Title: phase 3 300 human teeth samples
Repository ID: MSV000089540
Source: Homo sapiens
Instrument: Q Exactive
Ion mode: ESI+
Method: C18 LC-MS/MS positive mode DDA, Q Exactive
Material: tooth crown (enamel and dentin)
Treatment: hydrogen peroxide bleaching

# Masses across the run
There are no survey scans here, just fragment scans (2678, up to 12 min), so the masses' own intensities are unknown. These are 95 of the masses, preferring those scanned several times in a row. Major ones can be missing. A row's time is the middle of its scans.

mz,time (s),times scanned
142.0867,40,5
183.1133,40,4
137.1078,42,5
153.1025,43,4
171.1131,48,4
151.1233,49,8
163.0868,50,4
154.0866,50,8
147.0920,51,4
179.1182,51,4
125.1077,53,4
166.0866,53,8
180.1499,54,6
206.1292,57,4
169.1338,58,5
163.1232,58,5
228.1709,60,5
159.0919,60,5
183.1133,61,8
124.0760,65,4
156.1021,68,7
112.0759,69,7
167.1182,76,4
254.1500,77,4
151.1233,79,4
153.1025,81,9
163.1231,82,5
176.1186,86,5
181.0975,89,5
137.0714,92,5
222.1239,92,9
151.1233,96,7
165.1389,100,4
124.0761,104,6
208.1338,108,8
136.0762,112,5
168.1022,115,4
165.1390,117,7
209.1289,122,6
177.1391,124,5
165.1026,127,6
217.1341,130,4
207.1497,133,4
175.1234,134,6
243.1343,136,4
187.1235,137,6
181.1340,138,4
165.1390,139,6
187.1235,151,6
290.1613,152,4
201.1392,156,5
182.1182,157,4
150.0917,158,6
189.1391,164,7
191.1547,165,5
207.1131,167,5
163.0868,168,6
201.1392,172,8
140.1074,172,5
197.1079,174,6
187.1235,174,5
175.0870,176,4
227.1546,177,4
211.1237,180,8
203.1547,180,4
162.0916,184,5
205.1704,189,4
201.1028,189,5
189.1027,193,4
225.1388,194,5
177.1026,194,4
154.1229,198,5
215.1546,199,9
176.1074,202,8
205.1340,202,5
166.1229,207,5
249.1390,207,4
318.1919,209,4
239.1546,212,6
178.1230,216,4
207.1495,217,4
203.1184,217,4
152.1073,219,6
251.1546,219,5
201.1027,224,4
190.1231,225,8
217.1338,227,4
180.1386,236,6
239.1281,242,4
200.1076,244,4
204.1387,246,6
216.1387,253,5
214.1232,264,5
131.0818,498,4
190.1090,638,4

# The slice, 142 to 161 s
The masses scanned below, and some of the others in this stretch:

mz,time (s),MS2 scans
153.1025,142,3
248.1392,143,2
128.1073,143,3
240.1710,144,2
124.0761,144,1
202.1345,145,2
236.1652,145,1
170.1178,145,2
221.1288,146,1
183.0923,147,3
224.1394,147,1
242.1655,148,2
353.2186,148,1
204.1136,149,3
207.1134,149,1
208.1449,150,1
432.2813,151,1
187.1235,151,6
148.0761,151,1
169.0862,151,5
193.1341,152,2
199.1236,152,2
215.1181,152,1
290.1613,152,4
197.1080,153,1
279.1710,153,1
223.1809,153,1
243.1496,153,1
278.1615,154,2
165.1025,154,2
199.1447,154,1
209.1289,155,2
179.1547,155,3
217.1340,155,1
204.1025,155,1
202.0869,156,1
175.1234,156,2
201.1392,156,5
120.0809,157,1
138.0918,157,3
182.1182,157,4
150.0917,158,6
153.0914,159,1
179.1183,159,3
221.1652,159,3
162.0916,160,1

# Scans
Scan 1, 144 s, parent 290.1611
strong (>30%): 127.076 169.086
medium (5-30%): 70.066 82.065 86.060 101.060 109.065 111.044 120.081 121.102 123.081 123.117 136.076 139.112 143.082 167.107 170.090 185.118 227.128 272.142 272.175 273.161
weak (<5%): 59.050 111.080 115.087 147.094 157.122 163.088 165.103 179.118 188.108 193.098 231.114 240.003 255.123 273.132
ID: Composition C13H24NO6+; not identified further. (p = 0.99).
Peaks:
- 101.060 = C5H9O2+ (loss of C8H15NO4)
- 109.065 = C7H9O+ (loss of C6H15NO5)
- 111.044 = C6H7O2+ (loss of C7H17NO4)
- 111.080 = C7H11O+ (loss of C6H13NO5)
- 121.102 = C9H13+ (loss of C4H11NO6)
- 123.081 = C8H11O+ (loss of C5H13NO5)
- 123.117 = C9H15+ (loss of C4H9NO6)
- 127.076 = C7H11O2+ (loss of C6H13NO4)
- 139.112 = C9H15O+ (loss of C4H9NO5)
- 157.122 = C9H17O2+ (loss of C4H7NO4)
- 167.107 = C10H15O2+ (loss of C3H9NO4)
- 169.086 = C9H13O3+ (loss of C4H11NO3)
- 185.118 = C10H17O3+ (loss of C3H7NO3)
- 227.128 = C12H19O4+ (loss of CH5NO2)
- 255.123 = C13H19O5+ (loss of H2O + NH3)

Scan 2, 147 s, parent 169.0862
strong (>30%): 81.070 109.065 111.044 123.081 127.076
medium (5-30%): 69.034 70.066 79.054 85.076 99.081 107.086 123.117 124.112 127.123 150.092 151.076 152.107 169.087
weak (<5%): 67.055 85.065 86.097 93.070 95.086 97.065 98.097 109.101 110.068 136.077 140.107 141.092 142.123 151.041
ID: Formula only (level 4): ion C9H13O3+; adduct uncertain.
Peaks:
- 69.034 = C4H5O+ (loss of C5H8O2)
- 79.054 = C6H7+ (loss of C3H6O3)
- 81.070 = C6H9+ (loss of C3H4O3)
- 85.065 = C5H9O+ (loss of C4H4O2)
- 95.086 = C7H11+ (loss of C2H2O3)
- 99.081 = C6H11O+ (loss of C3H2O2)
- 107.086 = C8H11+ (loss of CH2O3)
- 109.065 = C7H9O+ (loss of C2H4O2)
- 111.044 = C6H7O2+ (loss of C3H6O)
- 123.081 = C8H11O+ (loss of CH2O2)
- 127.076 = C7H11O2+ (loss of C2H2O)
- 151.076 = C9H11O2+ (loss of H2O)
- 169.087 = C9H13O3+ precursor

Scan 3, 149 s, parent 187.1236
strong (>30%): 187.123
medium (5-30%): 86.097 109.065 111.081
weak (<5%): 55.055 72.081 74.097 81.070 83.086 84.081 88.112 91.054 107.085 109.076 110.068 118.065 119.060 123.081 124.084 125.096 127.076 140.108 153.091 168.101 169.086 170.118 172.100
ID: Best ion formula, uncertain: C12H15N2+.

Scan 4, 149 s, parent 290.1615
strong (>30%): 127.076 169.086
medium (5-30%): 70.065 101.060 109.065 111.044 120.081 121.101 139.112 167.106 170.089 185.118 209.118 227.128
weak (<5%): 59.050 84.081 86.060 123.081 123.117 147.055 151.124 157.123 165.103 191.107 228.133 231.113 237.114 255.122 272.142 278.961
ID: C13H24NO6+; most likely C13H20O6 as [M+NH4]+. No structure assigned. (p = 0.90).
Peaks:
- 101.060 = C5H9O2+ (loss of C8H15NO4)
- 109.065 = C7H9O+ (loss of C6H15NO5)
- 111.044 = C6H7O2+ (loss of C7H17NO4)
- 121.101 = C9H13+ (loss of C4H11NO6)
- 123.081 = C8H11O+ (loss of C5H13NO5)
- 127.076 = C7H11O2+ (loss of C6H13NO4)
- 139.112 = C9H15O+ (loss of C4H9NO5)
- 167.106 = C10H15O2+ (loss of C3H9NO4)
- 169.086 = C9H13O3+ (loss of C4H11NO3)
- 185.118 = C10H17O3+ (loss of C3H7NO3)
- 209.118 = C12H17O3+
- 227.128 = C12H19O4+ (loss of CH5NO2)
Possible structures for C13H20O6 [M+NH4]+ (probability):
- 6,8-dioxotridecanedioic acid, O=C(O)CCCCC(=O)CC(=O)CCCCC(=O)O, p=0.05
- CCC1CC(=O)OC(C)CC(=O)OC(C)CC(=O)O1, p=0.03
- CC(C)(CC(=O)CC(=O)CC(C)(C)C(=O)O)C(=O)O (in silico), p=0.03
- none of these, p=0.89

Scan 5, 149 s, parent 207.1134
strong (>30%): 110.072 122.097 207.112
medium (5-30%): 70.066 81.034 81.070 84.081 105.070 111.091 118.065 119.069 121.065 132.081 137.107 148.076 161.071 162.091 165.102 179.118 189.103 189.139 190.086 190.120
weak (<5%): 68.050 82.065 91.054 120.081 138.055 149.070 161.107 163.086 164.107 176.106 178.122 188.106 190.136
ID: C11H15N2O2+; most likely C11H14N2O2 as [M+H]+. No structure assigned. (p = 0.85).
Peaks:
- 70.066 = C4H8N+ (loss of C7H7NO2)
- 81.034 = C5H5O+ (loss of C6H10N2O)
- 81.070 = C6H9+ (loss of C5H6N2O2)
- 84.081 = C5H10N+ (loss of C6H5NO2)
- 105.070 = C8H9+ (loss of C3H6N2O2)
- 111.091 = C6H11N2+ (loss of C5H4O2)
- 118.065 = C8H8N+ (loss of C3H7NO2)
- 121.065 = C8H9O+ (loss of C3H6N2O)
- 122.097 = C8H12N+ (loss of C3H3NO2)
- 132.081 = C9H10N+ (loss of C2H5NO2)
- 137.107 = C8H13N2+ (loss of C3H2O2)
- 138.055 = C7H8NO2+ (loss of C4H7N)
- 148.076 = C9H10NO+ (loss of C2H5NO)
- 161.071 = C9H9N2O+ (loss of C2H6O)
- 162.091 = C10H12NO+ (loss of CH3NO)
- 165.102 = C9H13N2O+ (loss of C2H2O)
- 179.118 = C10H15N2O+ (loss of CO)
- 189.103 = C11H13N2O+ (loss of H2O)
- 190.086 = C11H12NO2+ (loss of NH3)
- 207.112 = C11H15N2O2+ precursor

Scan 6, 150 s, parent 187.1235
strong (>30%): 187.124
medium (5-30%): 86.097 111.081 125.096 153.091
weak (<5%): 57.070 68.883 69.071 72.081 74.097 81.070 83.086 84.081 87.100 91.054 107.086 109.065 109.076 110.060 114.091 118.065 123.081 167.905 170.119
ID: Best ion formula, uncertain: C12H15N2+.

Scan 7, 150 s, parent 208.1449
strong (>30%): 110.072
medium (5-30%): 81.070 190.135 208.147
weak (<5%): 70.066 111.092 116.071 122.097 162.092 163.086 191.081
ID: C11H18N3O+; most likely C11H17N3O as [M+H]+. No structure assigned. (p = 0.95).
Peaks:
- 81.070 = C6H9+ (loss of C5H9N3O)
- 110.072 = C5H8N3+ (loss of C6H10O)
- 111.092 = C6H11N2+ (loss of C5H7NO)
- 163.086 = C9H11N2O+ (loss of C2H7N)
- 190.135 = C11H16N3+ (loss of H2O)
- 208.147 = C11H18N3O+ precursor

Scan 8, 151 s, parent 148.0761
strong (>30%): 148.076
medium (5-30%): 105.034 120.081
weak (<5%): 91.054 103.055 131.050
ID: Composition C9H10NO+; not identified further. (p = 1.00).
Peaks:
- 91.054 = C7H7+ (loss of C2H3NO)
- 103.055 = C8H7+ (loss of CH3NO)
- 105.034 = C7H5O+ (loss of C2H5N)
- 120.081 = C8H10N+ (loss of CO)
- 131.050 = C9H7O+ (loss of NH3)
- 148.076 = C9H10NO+ precursor

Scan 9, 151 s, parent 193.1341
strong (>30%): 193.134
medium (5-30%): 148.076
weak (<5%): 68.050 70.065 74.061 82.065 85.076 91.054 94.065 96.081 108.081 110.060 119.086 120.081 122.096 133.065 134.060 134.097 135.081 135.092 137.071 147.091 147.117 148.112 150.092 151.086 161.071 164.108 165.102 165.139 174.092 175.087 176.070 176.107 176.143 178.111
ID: Best ion formula, uncertain: C11H17N2O+. (p = 0.67).
Peaks:
- 68.050 = C4H6N+ (loss of C7H11NO)
- 70.065 = C4H8N+ (loss of C7H9NO)
- 74.061 = C3H8NO+ (loss of C8H9N)
- 82.065 = C5H8N+ (loss of C6H9NO)
- 85.076 = C4H9N2+ (loss of C7H8O)
- 91.054 = C7H7+ (loss of C4H10N2O)
- 94.065 = C6H8N+ (loss of C5H9NO)
- 96.081 = C6H10N+ (loss of C5H7NO)
- 108.081 = C7H10N+ (loss of C4H7NO)
- 110.060 = C6H8NO+ (loss of C5H9N)
- 119.086 = C9H11+ (loss of C2H6N2O)
- 120.081 = C8H10N+ (loss of C3H7NO)
- 122.096 = C8H12N+ (loss of C3H5NO)
- 133.065 = C9H9O+ (loss of C2H8N2)
- 134.060 = C8H8NO+ (loss of C3H9N)
- 134.097 = C9H12N+ (loss of C2H5NO)
- 135.081 = C9H11O+ (loss of C2H6N2)
- 135.092 = C8H11N2+ (loss of C3H6O)
- 137.071 = C7H9N2O+ (loss of C4H8)
- 147.091 = C9H11N2+ (loss of C2H6O)
- 148.076 = C9H10NO+ (loss of C2H7N)
- 148.112 = C10H14N+ (loss of CH3NO)
- 150.092 = C9H12NO+ (loss of C2H5N)
- 151.086 = C8H11N2O+ (loss of C3H6)
- 164.108 = C10H14NO+ (loss of CH3N)
- 165.102 = C9H13N2O+ (loss of C2H4)
- 165.139 = C10H17N2+ (loss of CO)
- 176.107 = C11H14NO+ (loss of NH3)
- 178.111 = C10H14N2O+•
- 193.134 = C11H17N2O+ precursor

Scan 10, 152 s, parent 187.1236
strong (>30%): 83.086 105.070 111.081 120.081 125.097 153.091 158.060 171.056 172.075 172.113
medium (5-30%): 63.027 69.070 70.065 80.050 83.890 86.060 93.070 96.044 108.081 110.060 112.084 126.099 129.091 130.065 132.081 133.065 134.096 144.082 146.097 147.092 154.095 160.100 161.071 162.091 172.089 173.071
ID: Fragments with one fitting formula: 172.113 C12H14N+, 147.092 C9H11N2+, 146.097 C10H12N+, 134.096 C9H12N+, 132.081 C9H10N+, 130.065 C9H8N+, 120.081 C8H10N+, 108.081 C7H10N+, 105.070 C8H9+, 93.070 C7H9+, 83.086 C6H11+, 80.050 C5H6N+, 69.070 C5H9+. Possible markers: 130.065 (indole methylene), 120.081 (phenylalanine immonium).

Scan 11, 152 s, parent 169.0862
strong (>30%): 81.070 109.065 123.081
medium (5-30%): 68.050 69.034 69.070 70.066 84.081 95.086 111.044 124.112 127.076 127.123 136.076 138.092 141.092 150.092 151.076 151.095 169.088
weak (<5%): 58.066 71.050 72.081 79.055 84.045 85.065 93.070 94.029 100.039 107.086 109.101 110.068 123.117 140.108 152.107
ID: Losses from the precursor: C2H2O to 127.076, CH2O2 to 123.081, C2H4O2 to 109.065. Fragments with one fitting formula: 151.076 C9H11O2+, 127.076 C7H11O2+, 123.081 C8H11O+, 111.044 C6H7O2+, 109.065 C7H9O+, 95.086 C7H11+, 81.070 C6H9+, 69.070 C5H9+, 69.034 C4H5O+.

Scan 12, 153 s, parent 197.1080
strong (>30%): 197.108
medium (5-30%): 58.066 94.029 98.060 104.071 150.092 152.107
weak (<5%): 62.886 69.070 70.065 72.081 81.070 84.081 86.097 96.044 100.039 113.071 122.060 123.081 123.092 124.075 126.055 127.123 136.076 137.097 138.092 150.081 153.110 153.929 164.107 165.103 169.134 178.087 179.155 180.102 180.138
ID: Best ion formula, uncertain: C13H13N2+. Another ion of the same compound would help confirm this.

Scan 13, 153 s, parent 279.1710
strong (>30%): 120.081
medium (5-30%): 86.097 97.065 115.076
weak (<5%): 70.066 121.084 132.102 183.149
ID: Level 3: C15H22N2O3 | [M+H]+ | H-Phe-Leu-OH or isomer | NC(Cc1ccccc1)C(=O)NC(CC(C)C)C(=O)O Ambiguous: Phenylalanylisoleucine (CCC(C)C(NC(=O)C(N)Cc1ccccc1)C(=O)O) fits too.
Peaks:
- 70.066 = C4H8N+
- 86.097 = C5H12N+ (loss of C10H11NO3)
- 120.081 = C8H10N+ (loss of C7H13NO3)
- 132.102 = C6H14NO2+ (loss of C9H9NO)

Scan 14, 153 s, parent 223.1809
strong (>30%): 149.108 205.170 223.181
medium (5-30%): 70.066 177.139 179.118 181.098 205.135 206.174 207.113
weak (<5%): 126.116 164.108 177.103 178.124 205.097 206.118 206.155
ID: C13H23N2O+; most likely C13H22N2O as [M+H]+. No structure assigned. (p = 0.75).
Peaks:
- 70.066 = C4H8N+ (loss of C9H15NO)
- 149.108 = C9H13N2+ (loss of C4H10O)
- 164.108 = C10H14NO+ (loss of C3H9N)
- 177.139 = C11H17N2+ (loss of C2H6O)
- 179.118 = C10H15N2O+ (loss of C3H8)
- 205.170 = C13H21N2+ (loss of H2O)
- 223.181 = C13H23N2O+ precursor

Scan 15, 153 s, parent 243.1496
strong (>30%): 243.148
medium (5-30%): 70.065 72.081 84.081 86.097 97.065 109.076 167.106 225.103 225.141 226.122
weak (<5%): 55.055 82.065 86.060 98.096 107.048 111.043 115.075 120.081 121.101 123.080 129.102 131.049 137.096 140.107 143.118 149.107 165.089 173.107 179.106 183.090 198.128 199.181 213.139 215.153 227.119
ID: Composition C15H19N2O+; not identified further. (p = 0.99).
Peaks:
- 55.055 = C4H7+ (loss of C11H12N2O)
- 70.065 = C4H8N+ (loss of C11H11NO)
- 72.081 = C4H10N+ (loss of C11H9NO)
- 82.065 = C5H8N+ (loss of C10H11NO)
- 84.081 = C5H10N+ (loss of C10H9NO)
- 86.060 = C4H8NO+ (loss of C11H11N)
- 86.097 = C5H12N+ (loss of C10H7NO)
- 97.065 = C6H9O+ (loss of C9H10N2)
- 98.096 = C6H12N+ (loss of C9H7NO)
- 107.048 = C7H7O+ (loss of C8H12N2)
- 109.076 = C6H9N2+ (loss of C9H10O)
- 120.081 = C8H10N+ (loss of C7H9NO)
- 121.101 = C9H13+ (loss of C6H6N2O)
- 123.080 = C8H11O+ (loss of C7H8N2)
- 129.102 = C6H13N2O+ (loss of C9H6)
- 131.049 = C9H7O+ (loss of C6H12N2)
- 137.096 = C9H13O+ (loss of C6H6N2)
- 140.107 = C8H14NO+ (loss of C7H5N)
- 143.118 = C7H15N2O+ (loss of C8H4)
- 149.107 = C9H13N2+ (loss of C6H6O)
- 173.107 = C11H13N2+ (loss of C4H6O)
- 198.128 = C14H16N+ (loss of CH3NO)
- 213.139 = C14H17N2+ (loss of CH2O)
- 227.119 = C14H15N2O+ (loss of CH4)
- 243.148 = C15H19N2O+ precursor

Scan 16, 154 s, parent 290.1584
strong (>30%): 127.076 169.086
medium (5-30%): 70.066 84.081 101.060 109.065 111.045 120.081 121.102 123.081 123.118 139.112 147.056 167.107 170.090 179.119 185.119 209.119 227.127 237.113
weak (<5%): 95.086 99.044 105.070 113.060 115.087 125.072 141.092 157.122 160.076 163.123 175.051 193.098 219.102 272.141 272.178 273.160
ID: Fragments with one fitting formula: 139.112 C9H15O+, 127.076 C7H11O2+, 121.102 C9H13+, 120.081 C8H10N+, 111.045 C6H7O2+, 109.065 C7H9O+, 101.060 C5H9O2+, 84.081 C5H10N+, 70.066 C4H8N+. Possible markers: 70.066 (proline immonium).

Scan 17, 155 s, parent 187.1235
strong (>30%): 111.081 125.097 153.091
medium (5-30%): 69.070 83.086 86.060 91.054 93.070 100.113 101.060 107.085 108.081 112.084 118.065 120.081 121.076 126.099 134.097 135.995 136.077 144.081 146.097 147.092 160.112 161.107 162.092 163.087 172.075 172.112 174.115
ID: Losses from the precursor: HCN to 160.112. Fragments with one fitting formula: 172.112 C12H14N+, 161.107 C10H13N2+, 160.112 C11H14N+, 147.092 C9H11N2+, 146.097 C10H12N+, 144.081 C10H10N+, 134.097 C9H12N+, 121.076 C7H9N2+, 120.081 C8H10N+, 118.065 C8H8N+, 108.081 C7H10N+, 107.085 C8H11+, 93.070 C7H9+, 91.054 C7H7+, 83.086 C6H11+, 69.070 C5H9+. Possible markers: 91.054 (benzyl or tropylium).

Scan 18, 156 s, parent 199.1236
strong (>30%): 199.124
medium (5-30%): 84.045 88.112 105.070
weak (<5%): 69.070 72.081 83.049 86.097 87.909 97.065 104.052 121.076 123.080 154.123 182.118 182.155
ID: Best ion formula, uncertain: C13H15N2+. Another ion of the same compound would help confirm this.

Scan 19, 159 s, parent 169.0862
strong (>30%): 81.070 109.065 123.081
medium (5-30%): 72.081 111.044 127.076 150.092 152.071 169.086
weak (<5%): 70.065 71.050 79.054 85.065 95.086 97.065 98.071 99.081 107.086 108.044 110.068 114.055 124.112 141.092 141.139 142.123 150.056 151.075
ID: C9H13O3+; most likely C9H12O3 as [M+H]+. No structure assigned. (p = 0.91).
Peaks:
- 79.054 = C6H7+ (loss of C3H6O3)
- 81.070 = C6H9+ (loss of C3H4O3)
- 95.086 = C7H11+ (loss of C2H2O3)
- 107.086 = C8H11+ (loss of CH2O3)
- 109.065 = C7H9O+ (loss of C2H4O2)
- 111.044 = C6H7O2+ (loss of C3H6O)
- 123.081 = C8H11O+ (loss of CH2O2)
- 127.076 = C7H11O2+ (loss of C2H2O)
- 151.075 = C9H11O2+ (loss of H2O)
- 169.086 = C9H13O3+ precursor
Possible structures for C9H12O3 [M+H]+ (probability):
- 3-methyl-2-(3-oxobutyl)-2H-furan-5-one, CC(=O)CCC1OC(=O)C=C1C, p=0.40
- 3,5-dimethyl-5-(2-oxopropyl)furan-2-one, CC(=O)CC1(C)C=C(C)C(=O)O1, p=0.10
- CC(=O)CCC1=C(C)COC1=O (in silico), p=0.05
- none of these, p=0.45

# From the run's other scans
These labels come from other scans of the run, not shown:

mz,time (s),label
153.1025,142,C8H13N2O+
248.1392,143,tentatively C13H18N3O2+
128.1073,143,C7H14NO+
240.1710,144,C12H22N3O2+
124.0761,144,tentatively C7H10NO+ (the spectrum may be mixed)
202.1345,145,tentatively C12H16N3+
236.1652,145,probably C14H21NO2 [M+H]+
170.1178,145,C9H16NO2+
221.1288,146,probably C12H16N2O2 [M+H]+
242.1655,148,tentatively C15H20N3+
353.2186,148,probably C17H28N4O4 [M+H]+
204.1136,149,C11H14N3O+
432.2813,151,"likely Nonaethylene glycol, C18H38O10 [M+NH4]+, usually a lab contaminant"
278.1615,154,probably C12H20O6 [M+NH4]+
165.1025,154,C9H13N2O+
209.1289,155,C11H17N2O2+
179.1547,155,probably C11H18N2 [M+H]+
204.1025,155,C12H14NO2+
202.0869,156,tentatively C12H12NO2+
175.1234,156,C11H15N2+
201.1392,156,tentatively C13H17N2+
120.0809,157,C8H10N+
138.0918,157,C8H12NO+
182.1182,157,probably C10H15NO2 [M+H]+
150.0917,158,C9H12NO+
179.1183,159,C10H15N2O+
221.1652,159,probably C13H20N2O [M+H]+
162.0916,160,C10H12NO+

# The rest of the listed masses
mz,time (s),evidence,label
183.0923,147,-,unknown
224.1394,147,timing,probably [M+NH4]+ of the molecule that gives 207.1134 (C11H14N2O2)
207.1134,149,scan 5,probably C11H14N2O2 [M+H]+
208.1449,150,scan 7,probably C11H17N3O [M+H]+
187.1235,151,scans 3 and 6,tentatively C12H15N2+
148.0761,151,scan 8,C9H10NO+
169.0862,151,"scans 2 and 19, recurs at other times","probably C9H12O3 [M+H]+ (perhaps background, or a peak's tail)"
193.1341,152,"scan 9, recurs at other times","tentatively C11H17N2O+ (perhaps background, or a peak's tail)"
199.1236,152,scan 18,tentatively C13H15N2+
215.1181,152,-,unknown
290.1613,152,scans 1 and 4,probably C13H20O6 [M+NH4]+
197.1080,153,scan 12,tentatively C13H13N2+
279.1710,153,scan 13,"tentatively H-Phe-Leu-OH or an isomer, C15H22N2O3 [M+H]+"
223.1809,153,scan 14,probably C13H22N2O [M+H]+
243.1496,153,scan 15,C15H19N2O+
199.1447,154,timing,probably [M+NH4]+ of the molecule that gives 182.1182 (C10H15NO2)
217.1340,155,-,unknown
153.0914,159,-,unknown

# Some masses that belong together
- At 149 s, 2 masses probably come from one molecule, C11H14N2O2: 207.1134 [M+H]+ and 224.1394 [M+NH4]+.
- At 157 s, 2 masses probably come from one molecule, C10H15NO2: 182.1182 [M+H]+ and 199.1447 [M+NH4]+.